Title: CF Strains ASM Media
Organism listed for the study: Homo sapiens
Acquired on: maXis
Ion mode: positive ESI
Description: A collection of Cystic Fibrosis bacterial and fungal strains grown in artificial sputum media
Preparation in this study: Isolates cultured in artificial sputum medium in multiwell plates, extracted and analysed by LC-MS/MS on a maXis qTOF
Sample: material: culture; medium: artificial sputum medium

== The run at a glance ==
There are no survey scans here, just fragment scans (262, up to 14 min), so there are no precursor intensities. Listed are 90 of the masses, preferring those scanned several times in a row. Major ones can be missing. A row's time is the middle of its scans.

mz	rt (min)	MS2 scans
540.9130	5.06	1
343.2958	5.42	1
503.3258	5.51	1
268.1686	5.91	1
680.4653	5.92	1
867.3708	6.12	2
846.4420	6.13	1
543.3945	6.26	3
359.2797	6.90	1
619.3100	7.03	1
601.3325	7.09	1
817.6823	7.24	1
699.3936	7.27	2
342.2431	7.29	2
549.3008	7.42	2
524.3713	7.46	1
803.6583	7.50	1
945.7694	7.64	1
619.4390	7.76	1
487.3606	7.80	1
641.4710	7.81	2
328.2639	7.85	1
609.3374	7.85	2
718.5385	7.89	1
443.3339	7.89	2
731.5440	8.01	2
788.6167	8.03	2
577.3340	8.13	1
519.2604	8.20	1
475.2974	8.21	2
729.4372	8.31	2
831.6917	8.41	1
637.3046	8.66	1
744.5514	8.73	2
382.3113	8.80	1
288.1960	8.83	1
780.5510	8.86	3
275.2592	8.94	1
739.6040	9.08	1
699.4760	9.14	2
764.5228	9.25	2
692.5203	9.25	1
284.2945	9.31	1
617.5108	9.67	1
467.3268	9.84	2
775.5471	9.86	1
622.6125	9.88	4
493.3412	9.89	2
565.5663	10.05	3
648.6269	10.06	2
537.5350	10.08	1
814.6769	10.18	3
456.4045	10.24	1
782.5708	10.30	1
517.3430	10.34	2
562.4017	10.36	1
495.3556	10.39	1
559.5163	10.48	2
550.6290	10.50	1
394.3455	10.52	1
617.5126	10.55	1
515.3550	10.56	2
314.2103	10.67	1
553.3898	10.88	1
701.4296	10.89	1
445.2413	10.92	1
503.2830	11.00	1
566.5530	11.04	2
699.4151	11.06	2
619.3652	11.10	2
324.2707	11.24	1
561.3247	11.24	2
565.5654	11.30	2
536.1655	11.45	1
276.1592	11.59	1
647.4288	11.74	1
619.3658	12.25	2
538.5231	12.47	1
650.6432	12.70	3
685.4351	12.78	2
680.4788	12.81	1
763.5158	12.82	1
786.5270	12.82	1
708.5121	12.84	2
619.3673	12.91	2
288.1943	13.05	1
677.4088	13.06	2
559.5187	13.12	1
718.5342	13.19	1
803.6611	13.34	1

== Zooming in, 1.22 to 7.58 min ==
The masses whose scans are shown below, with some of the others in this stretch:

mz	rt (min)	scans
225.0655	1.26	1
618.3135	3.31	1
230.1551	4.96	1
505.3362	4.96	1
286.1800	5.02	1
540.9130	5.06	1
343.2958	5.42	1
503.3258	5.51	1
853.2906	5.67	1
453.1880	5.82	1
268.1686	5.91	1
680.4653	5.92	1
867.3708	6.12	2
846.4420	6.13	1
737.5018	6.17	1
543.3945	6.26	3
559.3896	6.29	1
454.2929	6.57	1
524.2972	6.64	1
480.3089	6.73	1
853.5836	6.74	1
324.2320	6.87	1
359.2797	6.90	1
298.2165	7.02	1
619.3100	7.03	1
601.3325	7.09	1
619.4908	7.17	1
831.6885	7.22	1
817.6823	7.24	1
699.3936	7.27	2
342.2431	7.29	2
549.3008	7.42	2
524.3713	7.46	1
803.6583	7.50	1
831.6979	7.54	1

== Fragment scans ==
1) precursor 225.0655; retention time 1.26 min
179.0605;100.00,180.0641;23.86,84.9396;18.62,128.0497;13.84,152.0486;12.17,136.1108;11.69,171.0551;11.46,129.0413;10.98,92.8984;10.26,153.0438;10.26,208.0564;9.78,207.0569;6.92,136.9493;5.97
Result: [M+H]+ of C13H8N2O2; a weak lead is phenazine-1-carboxylic acid, O=C(O)c1cccc2nc3ccccc3nc12 or something close to it.
Candidates for C13H8N2O2 [M+H]+, with the chance of each:
- phenazine-1-carboxylic acid, O=C(O)c1cccc2nc3ccccc3nc12: 32%
- something else: 68%
Peaks:
- 207.0569 = C13H7N2O+ loss of H2O
- 179.0605 = C12H7N2+ loss of CH2O2
- 171.0551 = C10H7N2O+ loss of C3H2O
- 152.0486 = C11H6N+ loss of C2H3NO2
- 128.0497 = C9H6N+ loss of C4H3NO2

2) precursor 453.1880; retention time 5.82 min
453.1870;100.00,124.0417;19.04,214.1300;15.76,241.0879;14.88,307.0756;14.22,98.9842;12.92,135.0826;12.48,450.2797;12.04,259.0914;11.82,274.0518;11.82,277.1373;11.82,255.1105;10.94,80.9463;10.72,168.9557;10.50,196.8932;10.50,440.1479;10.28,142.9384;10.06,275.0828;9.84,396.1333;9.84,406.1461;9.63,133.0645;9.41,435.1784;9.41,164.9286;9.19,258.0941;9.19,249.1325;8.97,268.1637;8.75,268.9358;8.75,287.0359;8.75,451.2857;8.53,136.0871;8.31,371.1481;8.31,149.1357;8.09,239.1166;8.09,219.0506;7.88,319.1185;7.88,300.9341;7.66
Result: Ion formula probably C24H30NaO7+. A better scan would help confirm this. Much of the strong signal is not assigned to this ion.

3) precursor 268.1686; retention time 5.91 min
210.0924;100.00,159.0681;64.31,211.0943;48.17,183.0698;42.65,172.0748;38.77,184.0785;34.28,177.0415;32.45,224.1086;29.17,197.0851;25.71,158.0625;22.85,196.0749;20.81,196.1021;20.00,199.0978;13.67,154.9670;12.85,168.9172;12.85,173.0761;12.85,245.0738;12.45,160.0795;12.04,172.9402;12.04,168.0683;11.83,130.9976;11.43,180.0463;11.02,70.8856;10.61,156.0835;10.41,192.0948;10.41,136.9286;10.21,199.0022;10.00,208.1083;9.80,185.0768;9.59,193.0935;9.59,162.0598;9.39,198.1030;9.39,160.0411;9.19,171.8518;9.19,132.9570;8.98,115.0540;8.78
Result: Likely formula C18H21NO ([M+H]+, ion C18H22NO+). Much of the strong signal is not assigned to this ion.

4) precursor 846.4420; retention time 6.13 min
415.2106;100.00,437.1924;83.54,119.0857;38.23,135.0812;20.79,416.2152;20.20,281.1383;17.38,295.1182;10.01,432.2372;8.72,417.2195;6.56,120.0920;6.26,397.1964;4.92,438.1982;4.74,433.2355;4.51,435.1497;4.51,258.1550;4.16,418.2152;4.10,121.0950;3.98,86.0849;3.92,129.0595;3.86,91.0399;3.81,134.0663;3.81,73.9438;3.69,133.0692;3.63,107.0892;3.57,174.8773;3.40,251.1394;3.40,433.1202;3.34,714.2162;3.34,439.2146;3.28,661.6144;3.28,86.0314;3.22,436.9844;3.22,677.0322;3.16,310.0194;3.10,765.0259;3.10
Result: Ion formula probably C48H64NO12+. Another ion of the same compound would help confirm this.
Peaks:
- 435.1497 = C18H27O12+
- 433.2355 = C28H33O4+
- 432.2372 = C24H34NO6+
- 418.2152 = C30H28NO+
- 415.2106 = C24H31O6+
- 397.1964 = C31H25+
- 295.1182 = C15H19O6+
- 281.1383 = C15H21O5+
- 135.0812 = C9H11O+
- 119.0857 = C9H11+

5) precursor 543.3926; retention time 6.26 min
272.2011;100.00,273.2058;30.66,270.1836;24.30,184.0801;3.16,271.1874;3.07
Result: Ion formula probably C36H51N2O2+. A better scan would help confirm this.
Peaks:
- 272.2011 = C18H26NO+
- 270.1836 = C18H24NO+

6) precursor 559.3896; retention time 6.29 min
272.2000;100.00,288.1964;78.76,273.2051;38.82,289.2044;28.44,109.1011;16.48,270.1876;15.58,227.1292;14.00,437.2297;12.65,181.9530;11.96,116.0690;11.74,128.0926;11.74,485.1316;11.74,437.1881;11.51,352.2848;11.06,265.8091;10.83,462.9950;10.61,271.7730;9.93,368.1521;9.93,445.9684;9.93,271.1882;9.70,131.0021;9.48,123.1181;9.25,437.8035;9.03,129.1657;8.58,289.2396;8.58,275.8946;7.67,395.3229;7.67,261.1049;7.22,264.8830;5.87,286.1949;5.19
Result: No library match. No confident formula. Low-mass fragments fit 123.1181 C9H15+, 109.1011 C8H13+.

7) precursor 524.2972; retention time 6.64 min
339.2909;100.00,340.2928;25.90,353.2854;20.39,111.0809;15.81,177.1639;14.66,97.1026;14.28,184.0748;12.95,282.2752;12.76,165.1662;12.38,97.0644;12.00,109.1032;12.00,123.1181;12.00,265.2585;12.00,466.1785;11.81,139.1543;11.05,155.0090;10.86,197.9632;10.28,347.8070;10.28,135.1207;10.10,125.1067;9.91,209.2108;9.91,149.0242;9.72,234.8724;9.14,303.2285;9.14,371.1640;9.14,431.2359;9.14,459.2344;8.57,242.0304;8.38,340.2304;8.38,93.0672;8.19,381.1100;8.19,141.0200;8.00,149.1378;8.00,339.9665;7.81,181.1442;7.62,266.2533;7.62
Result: A weak lead: LPS 18:1, C24H46NO9P, [M+H]+.
Peaks:
- 339.2909 = C21H39O3+
- 177.1639 = C13H21+
- 149.0242 = C8H5O3+
- 123.1181 = C9H15+
- 111.0809 = C7H11O+
- 97.0644 = C6H9O+

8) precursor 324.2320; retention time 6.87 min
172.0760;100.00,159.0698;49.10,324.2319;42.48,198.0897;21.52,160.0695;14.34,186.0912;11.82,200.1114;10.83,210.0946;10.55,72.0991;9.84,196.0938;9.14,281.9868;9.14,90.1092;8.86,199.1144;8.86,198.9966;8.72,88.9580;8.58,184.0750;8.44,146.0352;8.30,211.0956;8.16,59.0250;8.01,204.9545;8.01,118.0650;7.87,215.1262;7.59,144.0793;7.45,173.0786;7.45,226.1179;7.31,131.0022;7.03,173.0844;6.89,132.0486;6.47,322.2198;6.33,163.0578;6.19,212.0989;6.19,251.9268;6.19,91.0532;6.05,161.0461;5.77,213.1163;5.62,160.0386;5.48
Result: Ion formula probably C22H30NO+. Likely class: Quinolines and derivatives.
Peaks:
- 324.2319 = C22H30NO+ (precursor)
- 198.0897 = C13H12NO+
- 186.0912 = C12H12NO+
- 184.0750 = C12H10NO+
- 172.0760 = C11H10NO+
- 118.0650 = C8H8N+
- 91.0532 = C7H7+

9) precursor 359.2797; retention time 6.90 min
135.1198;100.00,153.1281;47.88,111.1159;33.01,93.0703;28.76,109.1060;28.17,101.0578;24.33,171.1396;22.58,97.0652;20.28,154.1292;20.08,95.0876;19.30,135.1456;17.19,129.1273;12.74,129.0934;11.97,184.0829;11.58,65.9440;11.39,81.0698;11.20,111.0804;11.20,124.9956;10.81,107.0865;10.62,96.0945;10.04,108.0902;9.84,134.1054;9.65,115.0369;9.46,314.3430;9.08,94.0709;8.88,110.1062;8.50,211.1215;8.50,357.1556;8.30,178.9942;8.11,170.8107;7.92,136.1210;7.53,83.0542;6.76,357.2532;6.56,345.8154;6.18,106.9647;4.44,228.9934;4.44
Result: Ion formula probably C20H39O5+. Much of the strong signal is not assigned to this ion.

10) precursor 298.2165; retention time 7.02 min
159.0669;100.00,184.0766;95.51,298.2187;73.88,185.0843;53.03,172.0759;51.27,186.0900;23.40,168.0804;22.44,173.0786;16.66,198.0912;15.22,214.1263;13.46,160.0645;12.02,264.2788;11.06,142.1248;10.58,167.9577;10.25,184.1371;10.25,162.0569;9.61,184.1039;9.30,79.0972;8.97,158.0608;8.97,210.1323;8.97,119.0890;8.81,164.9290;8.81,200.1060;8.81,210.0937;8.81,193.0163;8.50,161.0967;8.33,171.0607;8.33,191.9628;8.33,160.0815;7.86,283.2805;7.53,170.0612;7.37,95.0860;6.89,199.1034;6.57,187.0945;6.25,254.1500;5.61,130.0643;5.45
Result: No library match. Ranked ion formulas (unconfirmed): C20H28NO+, score 0.93. Top candidate: [M+H]+ of C20H27NO. Assuming C20H28NO+: fragments: 200.1060 C13H14NO+, 198.0912 C13H12NO+, 184.0766 C12H10NO+, 172.0759 C11H10NO+, 170.0612 C11H8NO+, 168.0804 C12H10N+, 161.0967 C11H13O+, 158.0608 C10H8NO+, 130.0643 C9H8N+, 95.0860 C7H11+.

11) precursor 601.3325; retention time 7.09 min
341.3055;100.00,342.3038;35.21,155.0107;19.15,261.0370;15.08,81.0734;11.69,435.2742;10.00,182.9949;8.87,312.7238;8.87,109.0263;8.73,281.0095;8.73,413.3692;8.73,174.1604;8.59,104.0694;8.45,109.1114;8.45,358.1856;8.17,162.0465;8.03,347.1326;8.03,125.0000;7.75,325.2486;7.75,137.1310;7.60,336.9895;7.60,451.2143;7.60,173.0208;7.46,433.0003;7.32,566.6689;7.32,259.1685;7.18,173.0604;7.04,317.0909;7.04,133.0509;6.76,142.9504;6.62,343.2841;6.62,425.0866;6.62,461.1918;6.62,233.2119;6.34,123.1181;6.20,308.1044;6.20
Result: Probably LPI 18:0, C27H53O12P, as [M+H]+.
Peaks:
- 435.2742 = C25H39O6+
- 343.2841 = C20H39O4+
- 341.3055 = C21H41O3+
- 325.2486 = C16H38O4P+
- 261.0370 = C6H14O9P+
- 259.1685 = C17H23O2+
- 233.2119 = C13H29O3+
- 173.0604 = C11H9O2+
- 173.0208 = C3H10O6P+
- 155.0107 = C3H8O5P+
- 133.0509 = C5H9O4+
- 125.0000 = C2H6O4P+
- 123.1181 = C9H15+

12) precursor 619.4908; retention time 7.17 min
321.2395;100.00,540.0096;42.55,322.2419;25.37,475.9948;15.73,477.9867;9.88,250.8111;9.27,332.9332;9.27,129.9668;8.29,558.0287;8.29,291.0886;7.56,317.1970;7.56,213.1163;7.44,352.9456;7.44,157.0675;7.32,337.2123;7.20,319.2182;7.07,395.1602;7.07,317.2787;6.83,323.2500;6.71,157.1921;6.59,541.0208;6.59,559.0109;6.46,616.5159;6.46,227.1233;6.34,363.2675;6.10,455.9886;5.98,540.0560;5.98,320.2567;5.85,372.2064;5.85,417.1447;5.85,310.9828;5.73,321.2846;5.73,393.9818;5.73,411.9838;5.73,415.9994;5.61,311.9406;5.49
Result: Composition C36H68NaO6+; not identified further. A better scan would help confirm this.
Peaks:
- 321.2395 = C18H34NaO3+
- 317.1970 = C16H29O6+

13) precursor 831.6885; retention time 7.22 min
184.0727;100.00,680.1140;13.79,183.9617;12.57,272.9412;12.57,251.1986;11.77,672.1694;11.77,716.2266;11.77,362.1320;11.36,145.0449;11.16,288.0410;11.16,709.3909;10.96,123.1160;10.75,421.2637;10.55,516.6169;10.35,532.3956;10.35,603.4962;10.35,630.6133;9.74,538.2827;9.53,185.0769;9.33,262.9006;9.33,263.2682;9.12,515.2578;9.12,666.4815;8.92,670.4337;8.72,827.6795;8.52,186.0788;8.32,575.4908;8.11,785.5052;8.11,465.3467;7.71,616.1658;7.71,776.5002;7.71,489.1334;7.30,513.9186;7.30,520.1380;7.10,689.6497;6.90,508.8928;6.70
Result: Ion formula probably C47H96N2O7P+. A better scan would help confirm this.

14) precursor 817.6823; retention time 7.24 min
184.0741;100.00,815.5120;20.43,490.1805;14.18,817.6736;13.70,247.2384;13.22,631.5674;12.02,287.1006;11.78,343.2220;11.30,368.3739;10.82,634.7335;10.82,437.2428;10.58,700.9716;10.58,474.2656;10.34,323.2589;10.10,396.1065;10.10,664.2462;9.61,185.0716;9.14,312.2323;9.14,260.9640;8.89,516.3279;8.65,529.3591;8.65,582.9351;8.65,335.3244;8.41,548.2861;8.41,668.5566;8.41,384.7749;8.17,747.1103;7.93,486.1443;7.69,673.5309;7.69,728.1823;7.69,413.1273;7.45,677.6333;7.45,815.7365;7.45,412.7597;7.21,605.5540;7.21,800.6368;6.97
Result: A weak lead: PC O-38:2, C46H90NO7P, [M+NH4]+.
Peaks:
- 817.6736 = C46H94N2O7P+ (precursor)
- 673.5309 = C37H74N2O6P+
- 668.5566 = C36H79NO7P+
- 605.5540 = C39H73O4+
- 247.2384 = C13H31N2O2+
- 184.0741 = C5H15NO4P+

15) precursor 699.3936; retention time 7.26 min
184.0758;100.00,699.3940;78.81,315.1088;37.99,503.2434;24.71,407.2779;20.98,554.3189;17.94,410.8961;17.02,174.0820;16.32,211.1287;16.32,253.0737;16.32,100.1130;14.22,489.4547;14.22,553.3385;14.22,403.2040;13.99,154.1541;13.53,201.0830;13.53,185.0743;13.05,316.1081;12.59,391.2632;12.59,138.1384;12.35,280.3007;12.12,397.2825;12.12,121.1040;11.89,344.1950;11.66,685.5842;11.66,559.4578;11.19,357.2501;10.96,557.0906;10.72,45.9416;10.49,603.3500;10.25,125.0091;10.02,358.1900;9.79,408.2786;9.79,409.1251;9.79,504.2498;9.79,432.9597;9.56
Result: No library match. No confident formula. Neutral losses: C6H10O4 to 553.3385. Low-mass fragments fit 100.1130 C6H14N+.

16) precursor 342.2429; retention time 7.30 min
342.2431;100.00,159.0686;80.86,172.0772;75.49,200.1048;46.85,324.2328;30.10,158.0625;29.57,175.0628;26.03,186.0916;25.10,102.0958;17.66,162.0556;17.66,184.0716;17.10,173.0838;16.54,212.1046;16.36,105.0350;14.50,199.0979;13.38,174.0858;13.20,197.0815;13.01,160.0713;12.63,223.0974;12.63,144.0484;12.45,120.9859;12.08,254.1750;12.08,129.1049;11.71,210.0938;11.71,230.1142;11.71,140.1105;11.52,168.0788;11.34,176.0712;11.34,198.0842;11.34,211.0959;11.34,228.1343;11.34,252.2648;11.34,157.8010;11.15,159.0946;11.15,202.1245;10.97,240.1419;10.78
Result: Composition C22H32NO2+; not identified further.

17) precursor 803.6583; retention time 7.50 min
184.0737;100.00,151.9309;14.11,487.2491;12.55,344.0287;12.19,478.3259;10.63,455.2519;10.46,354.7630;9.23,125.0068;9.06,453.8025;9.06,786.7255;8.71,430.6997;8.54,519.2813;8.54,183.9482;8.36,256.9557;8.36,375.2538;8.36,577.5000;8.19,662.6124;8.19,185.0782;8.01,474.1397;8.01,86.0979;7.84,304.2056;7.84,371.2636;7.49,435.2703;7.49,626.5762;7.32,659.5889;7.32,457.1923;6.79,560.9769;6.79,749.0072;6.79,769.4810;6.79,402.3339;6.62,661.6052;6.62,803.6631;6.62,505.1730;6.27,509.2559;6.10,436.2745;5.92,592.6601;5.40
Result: Composition C45H92N2O7P+; not identified further. A better scan would help confirm this.
Peaks:
- 803.6631 = C45H92N2O7P+ (precursor)
- 478.3259 = C24H49NO6P+
- 184.0737 = C5H15NO4P+

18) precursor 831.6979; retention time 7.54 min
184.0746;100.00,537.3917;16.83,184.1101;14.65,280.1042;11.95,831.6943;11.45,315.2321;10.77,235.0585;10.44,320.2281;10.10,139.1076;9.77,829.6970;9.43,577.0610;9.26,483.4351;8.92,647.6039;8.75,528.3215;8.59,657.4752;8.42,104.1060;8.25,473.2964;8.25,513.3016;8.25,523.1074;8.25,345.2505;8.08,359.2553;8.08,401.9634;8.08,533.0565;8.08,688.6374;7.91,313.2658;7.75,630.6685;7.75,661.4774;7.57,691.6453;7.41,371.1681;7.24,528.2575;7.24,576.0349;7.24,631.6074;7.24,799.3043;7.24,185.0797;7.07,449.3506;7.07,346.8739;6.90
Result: A weak lead: SM 42:1;O3, C47H95N2O7P, [M+H]+.
Peaks:
- 831.6943 = C47H96N2O7P+ (precursor)
- 691.6453 = C40H88N2O4P+
- 688.6374 = C41H87NO4P+
- 647.6039 = C41H79N2O3+
- 631.6074 = C42H79O3+
- 537.3917 = C28H58O7P+
- 315.2321 = C21H31O2+
- 184.1101 = C6H19NO3P+
- 104.1060 = C5H14NO+

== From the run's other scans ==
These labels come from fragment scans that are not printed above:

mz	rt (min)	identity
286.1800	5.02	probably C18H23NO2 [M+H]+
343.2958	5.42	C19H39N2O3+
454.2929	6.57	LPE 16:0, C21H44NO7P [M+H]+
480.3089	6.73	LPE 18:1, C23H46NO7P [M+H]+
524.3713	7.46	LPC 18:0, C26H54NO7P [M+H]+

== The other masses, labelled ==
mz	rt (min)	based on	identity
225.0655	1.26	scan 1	tentatively phenazine-1-carboxylic acid or an isomer, C13H8N2O2 [M+H]+
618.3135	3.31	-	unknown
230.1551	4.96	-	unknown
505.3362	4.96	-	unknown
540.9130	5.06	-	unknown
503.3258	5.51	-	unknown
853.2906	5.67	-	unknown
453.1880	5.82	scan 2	tentatively C24H30NaO7+ (the spectrum may be mixed)
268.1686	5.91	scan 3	probably C18H21NO [M+H]+ (the spectrum may be mixed)
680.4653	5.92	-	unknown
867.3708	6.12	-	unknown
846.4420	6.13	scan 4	tentatively C48H64NO12+
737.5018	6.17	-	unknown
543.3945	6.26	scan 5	tentatively C36H51N2O2+
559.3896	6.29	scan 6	unknown
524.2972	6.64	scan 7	tentatively LPS 18:1, C24H46NO9P [M+H]+
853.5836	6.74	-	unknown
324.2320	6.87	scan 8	tentatively C22H30NO+
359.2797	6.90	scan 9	tentatively C20H39O5+ (the spectrum may be mixed)
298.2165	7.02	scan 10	unknown
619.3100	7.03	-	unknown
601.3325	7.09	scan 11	likely LPI 18:0, C27H53O12P [M+H]+
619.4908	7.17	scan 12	probably C36H68NaO6+
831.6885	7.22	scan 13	tentatively C47H96N2O7P+
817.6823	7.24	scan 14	tentatively PC O-38:2, C46H90NO7P [M+NH4]+
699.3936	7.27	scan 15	unknown
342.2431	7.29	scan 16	probably C22H32NO2+
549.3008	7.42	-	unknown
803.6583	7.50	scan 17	probably C45H92N2O7P+
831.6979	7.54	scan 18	tentatively SM 42:1;O3, C47H95N2O7P [M+H]+